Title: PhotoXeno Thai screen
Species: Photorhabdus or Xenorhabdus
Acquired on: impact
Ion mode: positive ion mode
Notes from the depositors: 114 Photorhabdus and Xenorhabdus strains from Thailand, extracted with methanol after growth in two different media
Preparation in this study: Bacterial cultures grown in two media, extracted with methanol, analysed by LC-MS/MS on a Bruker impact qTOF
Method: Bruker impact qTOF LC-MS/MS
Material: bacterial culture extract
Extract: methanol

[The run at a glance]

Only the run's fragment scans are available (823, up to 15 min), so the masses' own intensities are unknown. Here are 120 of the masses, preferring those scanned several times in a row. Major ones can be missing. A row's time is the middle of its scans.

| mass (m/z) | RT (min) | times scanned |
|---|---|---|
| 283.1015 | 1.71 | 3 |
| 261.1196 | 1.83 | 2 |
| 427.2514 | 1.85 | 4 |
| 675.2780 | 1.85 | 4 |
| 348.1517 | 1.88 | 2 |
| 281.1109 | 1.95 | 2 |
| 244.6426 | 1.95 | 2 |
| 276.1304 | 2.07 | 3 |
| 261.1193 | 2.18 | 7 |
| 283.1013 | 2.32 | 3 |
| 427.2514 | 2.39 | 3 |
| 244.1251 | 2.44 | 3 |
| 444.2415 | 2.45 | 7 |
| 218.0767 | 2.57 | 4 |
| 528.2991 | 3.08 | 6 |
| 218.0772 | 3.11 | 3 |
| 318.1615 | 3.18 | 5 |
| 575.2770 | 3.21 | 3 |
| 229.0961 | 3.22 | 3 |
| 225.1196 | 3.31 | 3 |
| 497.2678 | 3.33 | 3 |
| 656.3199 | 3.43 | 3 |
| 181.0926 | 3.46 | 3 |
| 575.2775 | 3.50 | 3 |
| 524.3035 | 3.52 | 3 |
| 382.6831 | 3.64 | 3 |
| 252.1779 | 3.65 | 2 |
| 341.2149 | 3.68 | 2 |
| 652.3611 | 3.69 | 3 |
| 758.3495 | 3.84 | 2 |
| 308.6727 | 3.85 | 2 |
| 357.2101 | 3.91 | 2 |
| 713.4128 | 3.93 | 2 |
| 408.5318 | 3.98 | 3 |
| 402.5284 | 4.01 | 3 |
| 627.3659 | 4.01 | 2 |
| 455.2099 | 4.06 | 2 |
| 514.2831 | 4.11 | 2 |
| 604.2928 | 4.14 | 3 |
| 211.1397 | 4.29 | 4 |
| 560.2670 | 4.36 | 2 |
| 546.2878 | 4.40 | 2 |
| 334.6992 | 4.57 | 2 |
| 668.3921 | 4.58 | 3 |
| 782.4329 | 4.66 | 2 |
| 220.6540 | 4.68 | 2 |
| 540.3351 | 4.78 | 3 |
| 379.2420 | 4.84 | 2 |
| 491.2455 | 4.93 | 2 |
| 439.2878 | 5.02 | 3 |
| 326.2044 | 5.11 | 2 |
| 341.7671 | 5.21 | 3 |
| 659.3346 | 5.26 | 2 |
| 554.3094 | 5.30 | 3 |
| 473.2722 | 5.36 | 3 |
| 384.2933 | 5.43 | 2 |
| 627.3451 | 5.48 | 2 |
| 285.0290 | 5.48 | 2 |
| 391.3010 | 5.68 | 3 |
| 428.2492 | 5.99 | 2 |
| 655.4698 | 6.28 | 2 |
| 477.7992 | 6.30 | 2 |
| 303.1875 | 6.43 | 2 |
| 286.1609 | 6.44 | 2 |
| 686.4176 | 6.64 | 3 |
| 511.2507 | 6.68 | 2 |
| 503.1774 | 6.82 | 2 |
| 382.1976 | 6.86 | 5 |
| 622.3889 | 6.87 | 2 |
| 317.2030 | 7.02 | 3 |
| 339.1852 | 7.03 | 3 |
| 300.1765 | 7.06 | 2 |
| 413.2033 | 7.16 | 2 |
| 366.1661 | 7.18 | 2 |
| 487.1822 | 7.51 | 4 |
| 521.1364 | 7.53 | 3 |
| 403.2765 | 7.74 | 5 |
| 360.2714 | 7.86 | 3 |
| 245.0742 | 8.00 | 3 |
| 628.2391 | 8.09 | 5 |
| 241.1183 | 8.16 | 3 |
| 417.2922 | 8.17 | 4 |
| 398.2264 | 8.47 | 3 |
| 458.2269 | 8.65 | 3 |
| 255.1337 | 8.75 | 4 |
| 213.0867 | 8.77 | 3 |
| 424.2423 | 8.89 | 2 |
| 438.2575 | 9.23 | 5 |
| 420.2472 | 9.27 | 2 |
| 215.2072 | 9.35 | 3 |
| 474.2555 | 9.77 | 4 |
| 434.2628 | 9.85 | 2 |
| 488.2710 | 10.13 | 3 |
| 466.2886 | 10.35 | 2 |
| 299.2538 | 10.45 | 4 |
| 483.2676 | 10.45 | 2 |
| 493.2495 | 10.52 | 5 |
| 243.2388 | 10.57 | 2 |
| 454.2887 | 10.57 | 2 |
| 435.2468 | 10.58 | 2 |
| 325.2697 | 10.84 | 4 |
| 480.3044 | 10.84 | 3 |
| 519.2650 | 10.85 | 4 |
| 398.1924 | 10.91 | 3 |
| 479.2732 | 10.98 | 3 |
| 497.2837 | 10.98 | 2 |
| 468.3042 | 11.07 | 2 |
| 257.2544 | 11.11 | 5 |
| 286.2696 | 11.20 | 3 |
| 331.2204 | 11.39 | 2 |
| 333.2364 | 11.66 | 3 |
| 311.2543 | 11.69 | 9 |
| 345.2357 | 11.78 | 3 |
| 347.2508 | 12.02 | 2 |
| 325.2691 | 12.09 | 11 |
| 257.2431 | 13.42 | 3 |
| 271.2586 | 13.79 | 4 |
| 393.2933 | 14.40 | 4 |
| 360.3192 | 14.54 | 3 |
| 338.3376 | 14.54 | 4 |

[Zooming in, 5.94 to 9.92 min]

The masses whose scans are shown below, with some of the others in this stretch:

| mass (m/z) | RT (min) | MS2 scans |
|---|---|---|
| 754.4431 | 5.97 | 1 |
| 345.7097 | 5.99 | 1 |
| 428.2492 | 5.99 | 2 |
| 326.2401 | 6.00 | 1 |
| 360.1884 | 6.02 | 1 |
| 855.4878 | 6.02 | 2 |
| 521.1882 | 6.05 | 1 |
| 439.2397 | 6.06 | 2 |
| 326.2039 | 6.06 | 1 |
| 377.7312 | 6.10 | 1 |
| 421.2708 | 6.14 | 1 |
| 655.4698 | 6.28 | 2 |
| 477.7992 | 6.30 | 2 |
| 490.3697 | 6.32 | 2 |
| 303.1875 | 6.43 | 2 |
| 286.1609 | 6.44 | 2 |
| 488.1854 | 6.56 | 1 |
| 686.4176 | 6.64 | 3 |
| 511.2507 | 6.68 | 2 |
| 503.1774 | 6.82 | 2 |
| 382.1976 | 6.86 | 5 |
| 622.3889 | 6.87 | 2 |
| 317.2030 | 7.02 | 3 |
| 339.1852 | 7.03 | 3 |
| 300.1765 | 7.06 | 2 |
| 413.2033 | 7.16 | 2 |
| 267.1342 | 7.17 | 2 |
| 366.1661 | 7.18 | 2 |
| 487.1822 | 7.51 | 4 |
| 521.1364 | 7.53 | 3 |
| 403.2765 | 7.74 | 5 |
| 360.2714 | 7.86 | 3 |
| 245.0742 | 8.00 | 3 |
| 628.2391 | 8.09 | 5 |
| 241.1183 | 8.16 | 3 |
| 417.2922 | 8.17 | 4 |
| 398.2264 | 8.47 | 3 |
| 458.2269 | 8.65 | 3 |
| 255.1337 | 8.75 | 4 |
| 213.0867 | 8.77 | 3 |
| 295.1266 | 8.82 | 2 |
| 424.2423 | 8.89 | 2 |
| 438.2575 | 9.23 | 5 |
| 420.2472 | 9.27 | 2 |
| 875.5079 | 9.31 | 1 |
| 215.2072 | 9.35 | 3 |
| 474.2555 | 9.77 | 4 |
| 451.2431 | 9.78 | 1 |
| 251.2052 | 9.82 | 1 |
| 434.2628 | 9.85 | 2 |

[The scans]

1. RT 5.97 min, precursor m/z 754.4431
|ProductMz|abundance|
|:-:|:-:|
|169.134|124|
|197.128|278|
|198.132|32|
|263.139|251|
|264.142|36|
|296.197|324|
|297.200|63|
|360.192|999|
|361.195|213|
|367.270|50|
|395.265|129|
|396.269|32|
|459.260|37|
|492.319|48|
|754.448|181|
C39H60N7O8+; most likely C39H59N7O8 as [M+H]+. No structure assigned.
Chance of each structure for C39H59N7O8 [M+H]+: CC(C)C(N)C(=O)N1CCCC1C(=O)NC(C(=O)NC(C(=O)N1CCCC1C(=O)N1CCCC1C(=O)NC(Cc1ccccc1)C(=O)O)C(C)C)C(C)C (in silico): 12%; something else: 88%
Fragment ions: 169.134 = C9H17N2O+; 197.128 = C10H17N2O2+; 754.448 = C39H60N7O8+ precursor

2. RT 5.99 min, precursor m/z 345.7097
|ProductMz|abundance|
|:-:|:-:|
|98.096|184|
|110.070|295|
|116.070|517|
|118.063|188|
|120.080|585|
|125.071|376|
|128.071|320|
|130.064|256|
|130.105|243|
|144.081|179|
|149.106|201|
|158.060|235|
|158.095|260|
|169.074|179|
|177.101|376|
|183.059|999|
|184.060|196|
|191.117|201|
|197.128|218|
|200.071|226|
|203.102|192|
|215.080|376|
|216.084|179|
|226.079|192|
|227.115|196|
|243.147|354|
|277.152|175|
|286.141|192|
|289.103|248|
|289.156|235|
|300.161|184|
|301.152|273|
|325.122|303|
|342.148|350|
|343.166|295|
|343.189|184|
By mass alone: 116.070 C5H10NO2+, 98.096 C6H12N+. No confident formula. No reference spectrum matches.

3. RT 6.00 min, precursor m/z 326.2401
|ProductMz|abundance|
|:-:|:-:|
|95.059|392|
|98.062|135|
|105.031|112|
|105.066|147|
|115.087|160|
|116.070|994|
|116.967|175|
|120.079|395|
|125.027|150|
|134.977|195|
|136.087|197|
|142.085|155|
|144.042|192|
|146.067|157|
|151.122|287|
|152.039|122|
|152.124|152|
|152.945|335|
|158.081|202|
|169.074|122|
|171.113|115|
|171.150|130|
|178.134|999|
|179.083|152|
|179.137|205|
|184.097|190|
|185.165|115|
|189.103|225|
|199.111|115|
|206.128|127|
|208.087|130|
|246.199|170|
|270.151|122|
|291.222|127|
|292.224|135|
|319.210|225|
By mass alone: 171.150 C9H19N2O+, 116.070 C5H10NO2+, 115.087 C5H11N2O+. Formula candidates: C17H32N3O3+ 0.20. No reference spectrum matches.

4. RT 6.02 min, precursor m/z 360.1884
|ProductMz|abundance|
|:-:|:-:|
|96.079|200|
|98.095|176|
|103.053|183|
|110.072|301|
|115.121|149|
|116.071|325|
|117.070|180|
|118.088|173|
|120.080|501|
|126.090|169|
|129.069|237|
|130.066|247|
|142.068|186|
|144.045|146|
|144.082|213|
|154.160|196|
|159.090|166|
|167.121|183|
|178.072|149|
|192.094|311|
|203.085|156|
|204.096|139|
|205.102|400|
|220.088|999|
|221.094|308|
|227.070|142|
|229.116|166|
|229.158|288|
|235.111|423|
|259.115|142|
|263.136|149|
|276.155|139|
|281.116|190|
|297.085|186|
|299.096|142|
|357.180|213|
By mass alone: 154.160 C10H20N+, 116.071 C5H10NO2+, 115.121 C6H15N2+, 98.095 C6H12N+. No confident formula. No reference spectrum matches.

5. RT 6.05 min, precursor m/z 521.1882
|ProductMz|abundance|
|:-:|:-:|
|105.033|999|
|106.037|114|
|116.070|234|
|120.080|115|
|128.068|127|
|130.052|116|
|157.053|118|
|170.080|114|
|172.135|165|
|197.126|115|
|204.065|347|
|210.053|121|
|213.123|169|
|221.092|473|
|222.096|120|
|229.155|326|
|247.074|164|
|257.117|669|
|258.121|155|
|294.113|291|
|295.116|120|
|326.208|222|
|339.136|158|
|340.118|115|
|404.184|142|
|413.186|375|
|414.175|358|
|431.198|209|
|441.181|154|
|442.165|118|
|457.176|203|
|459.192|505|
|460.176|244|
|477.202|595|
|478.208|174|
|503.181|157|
Losses from the precursor: H2O to 503.181, CO2 to 477.202, CH2O2 + H2O to 457.176. By mass alone: 116.070 C5H10NO2+. Formula candidates: C21H33N2O13+ 0.11. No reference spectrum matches.

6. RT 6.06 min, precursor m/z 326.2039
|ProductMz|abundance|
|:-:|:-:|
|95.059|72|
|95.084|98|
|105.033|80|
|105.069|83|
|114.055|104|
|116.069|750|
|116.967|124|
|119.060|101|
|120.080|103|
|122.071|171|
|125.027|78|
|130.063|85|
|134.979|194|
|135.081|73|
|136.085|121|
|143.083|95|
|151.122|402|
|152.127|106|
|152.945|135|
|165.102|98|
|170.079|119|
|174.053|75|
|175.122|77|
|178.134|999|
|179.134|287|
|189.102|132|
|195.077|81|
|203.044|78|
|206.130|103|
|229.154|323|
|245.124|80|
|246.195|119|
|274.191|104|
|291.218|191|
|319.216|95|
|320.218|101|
C16H28N3O4+; most likely C16H27N3O4 as [M+H]+. No structure assigned.
Fragment ions: 95.059 = C5H7N2+; 95.084 = C7H11+; 105.033 = C7H5O+; 105.069 = C8H9+; 114.055 = C5H8NO2+; 116.069 = C5H10NO2+; 119.060 = C7H7N2+; 122.071 = C6H8N3+; 130.063 = C9H8N+; 135.081 = C9H11O+ loss of C7H17N3O3; 136.085 = C7H10N3+ loss of C9H18O4; 143.083 = C6H11N2O2+ loss of C10H17NO2; 151.122 = C9H15N2+ loss of C7H13NO4; 165.102 = C9H13N2O+ loss of C7H15NO3; 170.079 = C8H12NO3+ loss of C8H16N2O; 174.053 = C10H8NO2+; 175.122 = C11H15N2+ loss of C5H13NO4; 195.077 = C9H11N2O3+ loss of C7H17NO; 229.154 = C11H21N2O3+ loss of C5H7NO; 246.195 = C15H24N3+ loss of CH4O4

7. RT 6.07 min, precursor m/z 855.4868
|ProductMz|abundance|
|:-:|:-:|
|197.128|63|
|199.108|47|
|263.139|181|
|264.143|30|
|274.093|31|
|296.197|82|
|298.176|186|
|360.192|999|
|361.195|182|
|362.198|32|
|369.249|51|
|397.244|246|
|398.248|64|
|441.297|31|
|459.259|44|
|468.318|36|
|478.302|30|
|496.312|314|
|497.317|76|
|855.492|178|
[M+H]+ of C43H66N8O10; a weak lead is CC(C)C(NC(=O)C(NC(=O)C1CCCN1C(=O)C(N)C(C)O)C(C)C)C(=O)NC(C(=O)N1CCCC1C(=O)N1CCCC1C(=O)NC(Cc1ccccc1)C(=O)O)C(C)C or something close to it. Class: Polypeptides.
Fragment ions: 197.128 = C10H17N2O2+; 199.108 = C9H15N2O3+; 855.492 = C43H67N8O10+ precursor

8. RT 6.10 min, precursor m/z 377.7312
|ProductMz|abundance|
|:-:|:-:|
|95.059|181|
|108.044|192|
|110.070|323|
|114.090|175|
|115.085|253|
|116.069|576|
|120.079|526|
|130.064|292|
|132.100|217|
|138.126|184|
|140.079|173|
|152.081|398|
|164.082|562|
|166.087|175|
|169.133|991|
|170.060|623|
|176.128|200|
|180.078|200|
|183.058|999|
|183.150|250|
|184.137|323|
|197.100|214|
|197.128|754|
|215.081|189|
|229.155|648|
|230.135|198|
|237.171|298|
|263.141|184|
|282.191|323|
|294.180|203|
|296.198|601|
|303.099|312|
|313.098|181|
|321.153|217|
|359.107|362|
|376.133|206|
By mass alone: 116.069 C5H10NO2+, 115.085 C5H11N2O+. No confident formula. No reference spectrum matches.

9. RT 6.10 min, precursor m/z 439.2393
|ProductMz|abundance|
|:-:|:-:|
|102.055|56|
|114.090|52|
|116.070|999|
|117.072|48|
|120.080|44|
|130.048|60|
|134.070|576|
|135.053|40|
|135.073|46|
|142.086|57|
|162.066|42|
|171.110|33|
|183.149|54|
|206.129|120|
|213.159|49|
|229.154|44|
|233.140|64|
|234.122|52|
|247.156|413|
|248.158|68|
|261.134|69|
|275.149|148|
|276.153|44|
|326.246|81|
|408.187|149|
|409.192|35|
By mass alone: 116.070 C5H10NO2+, 102.055 C4H8NO2+. Formula candidates: C22H35N2O7+ 0.15. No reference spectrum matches.

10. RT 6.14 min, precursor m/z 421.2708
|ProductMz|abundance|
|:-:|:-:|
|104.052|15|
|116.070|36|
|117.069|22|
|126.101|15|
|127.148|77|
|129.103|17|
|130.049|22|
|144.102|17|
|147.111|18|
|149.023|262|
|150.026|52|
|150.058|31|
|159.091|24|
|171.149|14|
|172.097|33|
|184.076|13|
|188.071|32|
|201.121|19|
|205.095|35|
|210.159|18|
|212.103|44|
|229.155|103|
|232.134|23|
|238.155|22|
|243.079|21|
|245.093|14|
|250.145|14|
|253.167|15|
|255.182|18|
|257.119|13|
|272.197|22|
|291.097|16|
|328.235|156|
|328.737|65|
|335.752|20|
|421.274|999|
By mass alone: 129.103 C6H13N2O+, 127.148 C9H19+, 116.070 C5H10NO2+. No confident formula. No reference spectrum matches.

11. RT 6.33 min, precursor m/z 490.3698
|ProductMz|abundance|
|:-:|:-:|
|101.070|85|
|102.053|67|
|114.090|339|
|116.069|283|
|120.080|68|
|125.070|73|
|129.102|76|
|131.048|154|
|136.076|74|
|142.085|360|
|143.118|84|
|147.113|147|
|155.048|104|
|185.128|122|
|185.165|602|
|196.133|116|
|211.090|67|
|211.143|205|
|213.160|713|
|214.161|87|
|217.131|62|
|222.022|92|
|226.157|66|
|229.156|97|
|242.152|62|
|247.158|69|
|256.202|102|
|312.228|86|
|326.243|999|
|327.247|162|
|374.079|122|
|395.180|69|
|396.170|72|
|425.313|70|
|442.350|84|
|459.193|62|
By mass alone: 116.069 C5H10NO2+, 102.053 C4H8NO2+, 101.070 C4H9N2O+. No confident formula. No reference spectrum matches.

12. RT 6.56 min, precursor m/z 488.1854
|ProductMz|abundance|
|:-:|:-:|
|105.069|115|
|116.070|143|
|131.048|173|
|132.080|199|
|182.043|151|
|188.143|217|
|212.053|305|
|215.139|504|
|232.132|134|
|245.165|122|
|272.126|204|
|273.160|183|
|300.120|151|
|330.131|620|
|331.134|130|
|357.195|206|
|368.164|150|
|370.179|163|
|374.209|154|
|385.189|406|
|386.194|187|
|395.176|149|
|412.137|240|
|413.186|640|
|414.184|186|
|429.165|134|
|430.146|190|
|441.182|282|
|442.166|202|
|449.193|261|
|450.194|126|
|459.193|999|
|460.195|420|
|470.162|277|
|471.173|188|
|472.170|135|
Losses from the precursor: C2H2O3 to 414.184. By mass alone: 116.070 C5H10NO2+. No confident formula. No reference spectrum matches.

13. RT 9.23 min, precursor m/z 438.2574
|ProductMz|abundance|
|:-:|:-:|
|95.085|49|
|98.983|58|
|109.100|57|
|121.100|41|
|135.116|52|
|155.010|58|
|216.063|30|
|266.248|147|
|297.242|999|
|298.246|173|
Level 3: LPE 15:1 | C20H40NO7P | [M+H]+.
Fragment ions: 95.085 = C7H11+; 98.983 = H4O4P+; 109.100 = C8H13+; 121.100 = C9H13+; 135.116 = C10H15+; 266.248 = C17H32NO+ loss of C3H9O6P; 297.242 = C18H33O3+ loss of C2H8NO4P

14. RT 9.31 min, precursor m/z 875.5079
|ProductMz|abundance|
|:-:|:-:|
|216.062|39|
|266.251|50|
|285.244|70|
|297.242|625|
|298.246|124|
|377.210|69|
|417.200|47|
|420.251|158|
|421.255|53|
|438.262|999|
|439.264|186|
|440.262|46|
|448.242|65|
Comes out with scan 13, and together they fit one molecule, C20H40NO7P, as [M+H]+ there and [2M+H]+ here. That would make the ion C40H81N2O14P2+.

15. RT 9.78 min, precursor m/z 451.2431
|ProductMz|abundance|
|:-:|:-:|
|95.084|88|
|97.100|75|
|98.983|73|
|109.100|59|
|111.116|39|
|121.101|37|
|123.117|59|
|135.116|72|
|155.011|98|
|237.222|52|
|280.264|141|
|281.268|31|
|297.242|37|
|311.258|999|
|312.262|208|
Tentative composition C21H40O8P+.
Fragment ions: 95.084 = C7H11+; 97.100 = C7H13+; 98.983 = H4O4P+; 109.100 = C8H13+; 123.117 = C9H15+; 135.116 = C10H15+; 237.222 = C16H29O+; 311.258 = C19H35O3+ loss of C2H5O5P

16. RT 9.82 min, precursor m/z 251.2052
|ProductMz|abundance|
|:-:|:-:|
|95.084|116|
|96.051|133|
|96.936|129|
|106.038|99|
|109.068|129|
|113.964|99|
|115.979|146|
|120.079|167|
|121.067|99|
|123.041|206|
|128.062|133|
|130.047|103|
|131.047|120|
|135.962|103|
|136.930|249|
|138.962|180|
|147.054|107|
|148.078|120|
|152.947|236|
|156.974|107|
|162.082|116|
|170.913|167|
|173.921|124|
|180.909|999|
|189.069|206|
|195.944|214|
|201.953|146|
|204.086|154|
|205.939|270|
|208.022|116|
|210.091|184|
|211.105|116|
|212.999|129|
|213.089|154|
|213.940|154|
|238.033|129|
Tentative composition C13H28N2NaO+. Another ion of the same compound would help confirm this. Much of the strong signal is not assigned to this ion.

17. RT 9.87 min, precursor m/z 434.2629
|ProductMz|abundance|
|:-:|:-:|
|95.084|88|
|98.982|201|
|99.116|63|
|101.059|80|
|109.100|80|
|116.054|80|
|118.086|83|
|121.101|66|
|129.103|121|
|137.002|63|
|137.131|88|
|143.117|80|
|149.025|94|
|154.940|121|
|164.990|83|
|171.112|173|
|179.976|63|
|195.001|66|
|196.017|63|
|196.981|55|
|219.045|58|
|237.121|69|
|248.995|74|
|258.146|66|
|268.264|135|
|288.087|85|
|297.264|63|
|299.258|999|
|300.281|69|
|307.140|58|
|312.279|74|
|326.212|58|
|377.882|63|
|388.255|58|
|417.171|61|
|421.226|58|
Tentatively the lipid LPE 16:1 (C21H42NO7P, [M+H-H2O]+). Another ion of the same compound would help confirm this.
Fragment ions: 95.084 = C7H11+; 98.982 = H4O4P+; 99.116 = C7H15+; 101.059 = C5H9O2+; 109.100 = C8H13+; 118.086 = C5H12NO2+; 121.101 = C9H13+; 137.131 = C10H17+; 196.017 = C8H7NO3P+; 237.121 = C10H22O4P+ loss of C11H19NO2; 258.146 = C9H25NO5P+ loss of C12H16O; 268.264 = C17H34NO+ loss of C4H7O5P; 299.258 = C18H35O3+ loss of C3H6NO3P; 326.212 = C21H28NO2+; 388.255 = C20H39NO4P+ loss of CH2O2

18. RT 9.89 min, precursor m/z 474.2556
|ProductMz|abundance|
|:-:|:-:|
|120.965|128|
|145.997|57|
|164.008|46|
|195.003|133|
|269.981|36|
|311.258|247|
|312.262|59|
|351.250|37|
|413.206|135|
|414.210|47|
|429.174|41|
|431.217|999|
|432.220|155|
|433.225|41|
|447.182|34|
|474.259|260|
Tentatively the lipid LPE 16:1 (C21H42NO7P, [M+Na]+).
Fragment ions: 145.997 = C2H6NNaO3P+; 164.008 = C2H8NNaO4P+; 311.258 = C19H35O3+ loss of C2H7NNaO4P; 413.206 = C19H35NaO6P+ loss of C2H7NO; 431.217 = C19H37NaO7P+ loss of C2H5N; 474.259 = C21H42NNaO7P+ precursor

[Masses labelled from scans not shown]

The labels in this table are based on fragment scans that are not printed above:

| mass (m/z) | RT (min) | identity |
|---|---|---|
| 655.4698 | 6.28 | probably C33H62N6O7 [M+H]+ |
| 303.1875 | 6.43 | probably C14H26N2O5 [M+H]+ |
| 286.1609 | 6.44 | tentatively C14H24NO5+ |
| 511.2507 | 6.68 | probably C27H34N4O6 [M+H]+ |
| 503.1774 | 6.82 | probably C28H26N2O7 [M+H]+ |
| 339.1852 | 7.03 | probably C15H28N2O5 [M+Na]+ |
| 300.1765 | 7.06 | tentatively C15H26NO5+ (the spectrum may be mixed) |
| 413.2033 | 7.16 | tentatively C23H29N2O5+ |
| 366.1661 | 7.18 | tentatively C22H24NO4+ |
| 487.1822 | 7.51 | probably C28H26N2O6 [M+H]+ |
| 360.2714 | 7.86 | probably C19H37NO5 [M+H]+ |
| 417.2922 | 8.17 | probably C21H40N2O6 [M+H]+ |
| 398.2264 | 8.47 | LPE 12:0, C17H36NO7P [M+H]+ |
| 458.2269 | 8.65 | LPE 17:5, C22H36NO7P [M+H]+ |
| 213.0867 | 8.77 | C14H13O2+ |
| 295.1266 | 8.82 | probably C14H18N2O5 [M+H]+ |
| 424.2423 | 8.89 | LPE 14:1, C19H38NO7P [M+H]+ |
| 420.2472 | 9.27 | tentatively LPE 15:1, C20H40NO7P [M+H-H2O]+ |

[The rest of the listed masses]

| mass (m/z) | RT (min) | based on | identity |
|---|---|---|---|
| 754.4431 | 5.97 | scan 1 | probably C39H59N7O8 [M+H]+ |
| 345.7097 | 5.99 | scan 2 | unassigned |
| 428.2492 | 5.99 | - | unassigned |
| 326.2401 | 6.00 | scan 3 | unassigned |
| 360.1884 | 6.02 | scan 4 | unassigned |
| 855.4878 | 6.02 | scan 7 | tentatively CC(C)C(NC(=O)C(NC(=O)C1CCCN1C(=O)C(N)C(C)O)C(C)C)C(=O)NC(C(=O)N1CCCC1C(=O)N1CCCC1C(=O)NC(Cc1ccccc1)C(=O)O)C(C)C or an isomer, C43H66N8O10 [M+H]+ |
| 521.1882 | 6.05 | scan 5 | unassigned |
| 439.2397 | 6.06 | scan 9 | unassigned |
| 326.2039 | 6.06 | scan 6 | probably C16H27N3O4 [M+H]+ |
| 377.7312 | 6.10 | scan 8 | unassigned |
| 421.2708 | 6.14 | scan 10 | unassigned |
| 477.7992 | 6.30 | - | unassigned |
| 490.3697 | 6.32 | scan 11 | unassigned |
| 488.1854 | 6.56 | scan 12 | unassigned |
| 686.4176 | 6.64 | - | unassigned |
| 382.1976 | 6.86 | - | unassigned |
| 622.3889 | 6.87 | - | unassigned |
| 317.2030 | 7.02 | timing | probably [M+H]+ of the molecule that gives 339.1852 (C15H28N2O5) |
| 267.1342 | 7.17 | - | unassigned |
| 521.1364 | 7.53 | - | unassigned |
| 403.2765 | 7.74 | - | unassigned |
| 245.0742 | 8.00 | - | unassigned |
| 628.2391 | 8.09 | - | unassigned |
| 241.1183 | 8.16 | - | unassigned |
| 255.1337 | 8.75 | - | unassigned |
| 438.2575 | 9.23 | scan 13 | LPE 15:1, C20H40NO7P [M+H]+ |
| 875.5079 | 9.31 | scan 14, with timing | probably [2M+H]+ of the molecule that gives 438.2575 (LPE 15:1) |
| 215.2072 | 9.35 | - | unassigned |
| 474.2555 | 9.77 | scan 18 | tentatively LPE 16:1, C21H42NO7P [M+Na]+ |
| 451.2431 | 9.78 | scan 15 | tentatively C21H40O8P+ |
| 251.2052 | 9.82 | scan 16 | tentatively C13H28N2NaO+ (the spectrum may be mixed) |
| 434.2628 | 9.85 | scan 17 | tentatively LPE 16:1, C21H42NO7P [M+H-H2O]+ |

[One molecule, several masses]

- At 7.03 min, 2 masses probably come from one molecule, C15H28N2O5: 339.1852 [M+Na]+ and 317.2030 [M+H]+.
- At 9.23 min, 2 masses probably come from one molecule, LPE 15:1 (C20H40NO7P): 438.2575 [M+H]+ and 875.5079 [2M+H]+.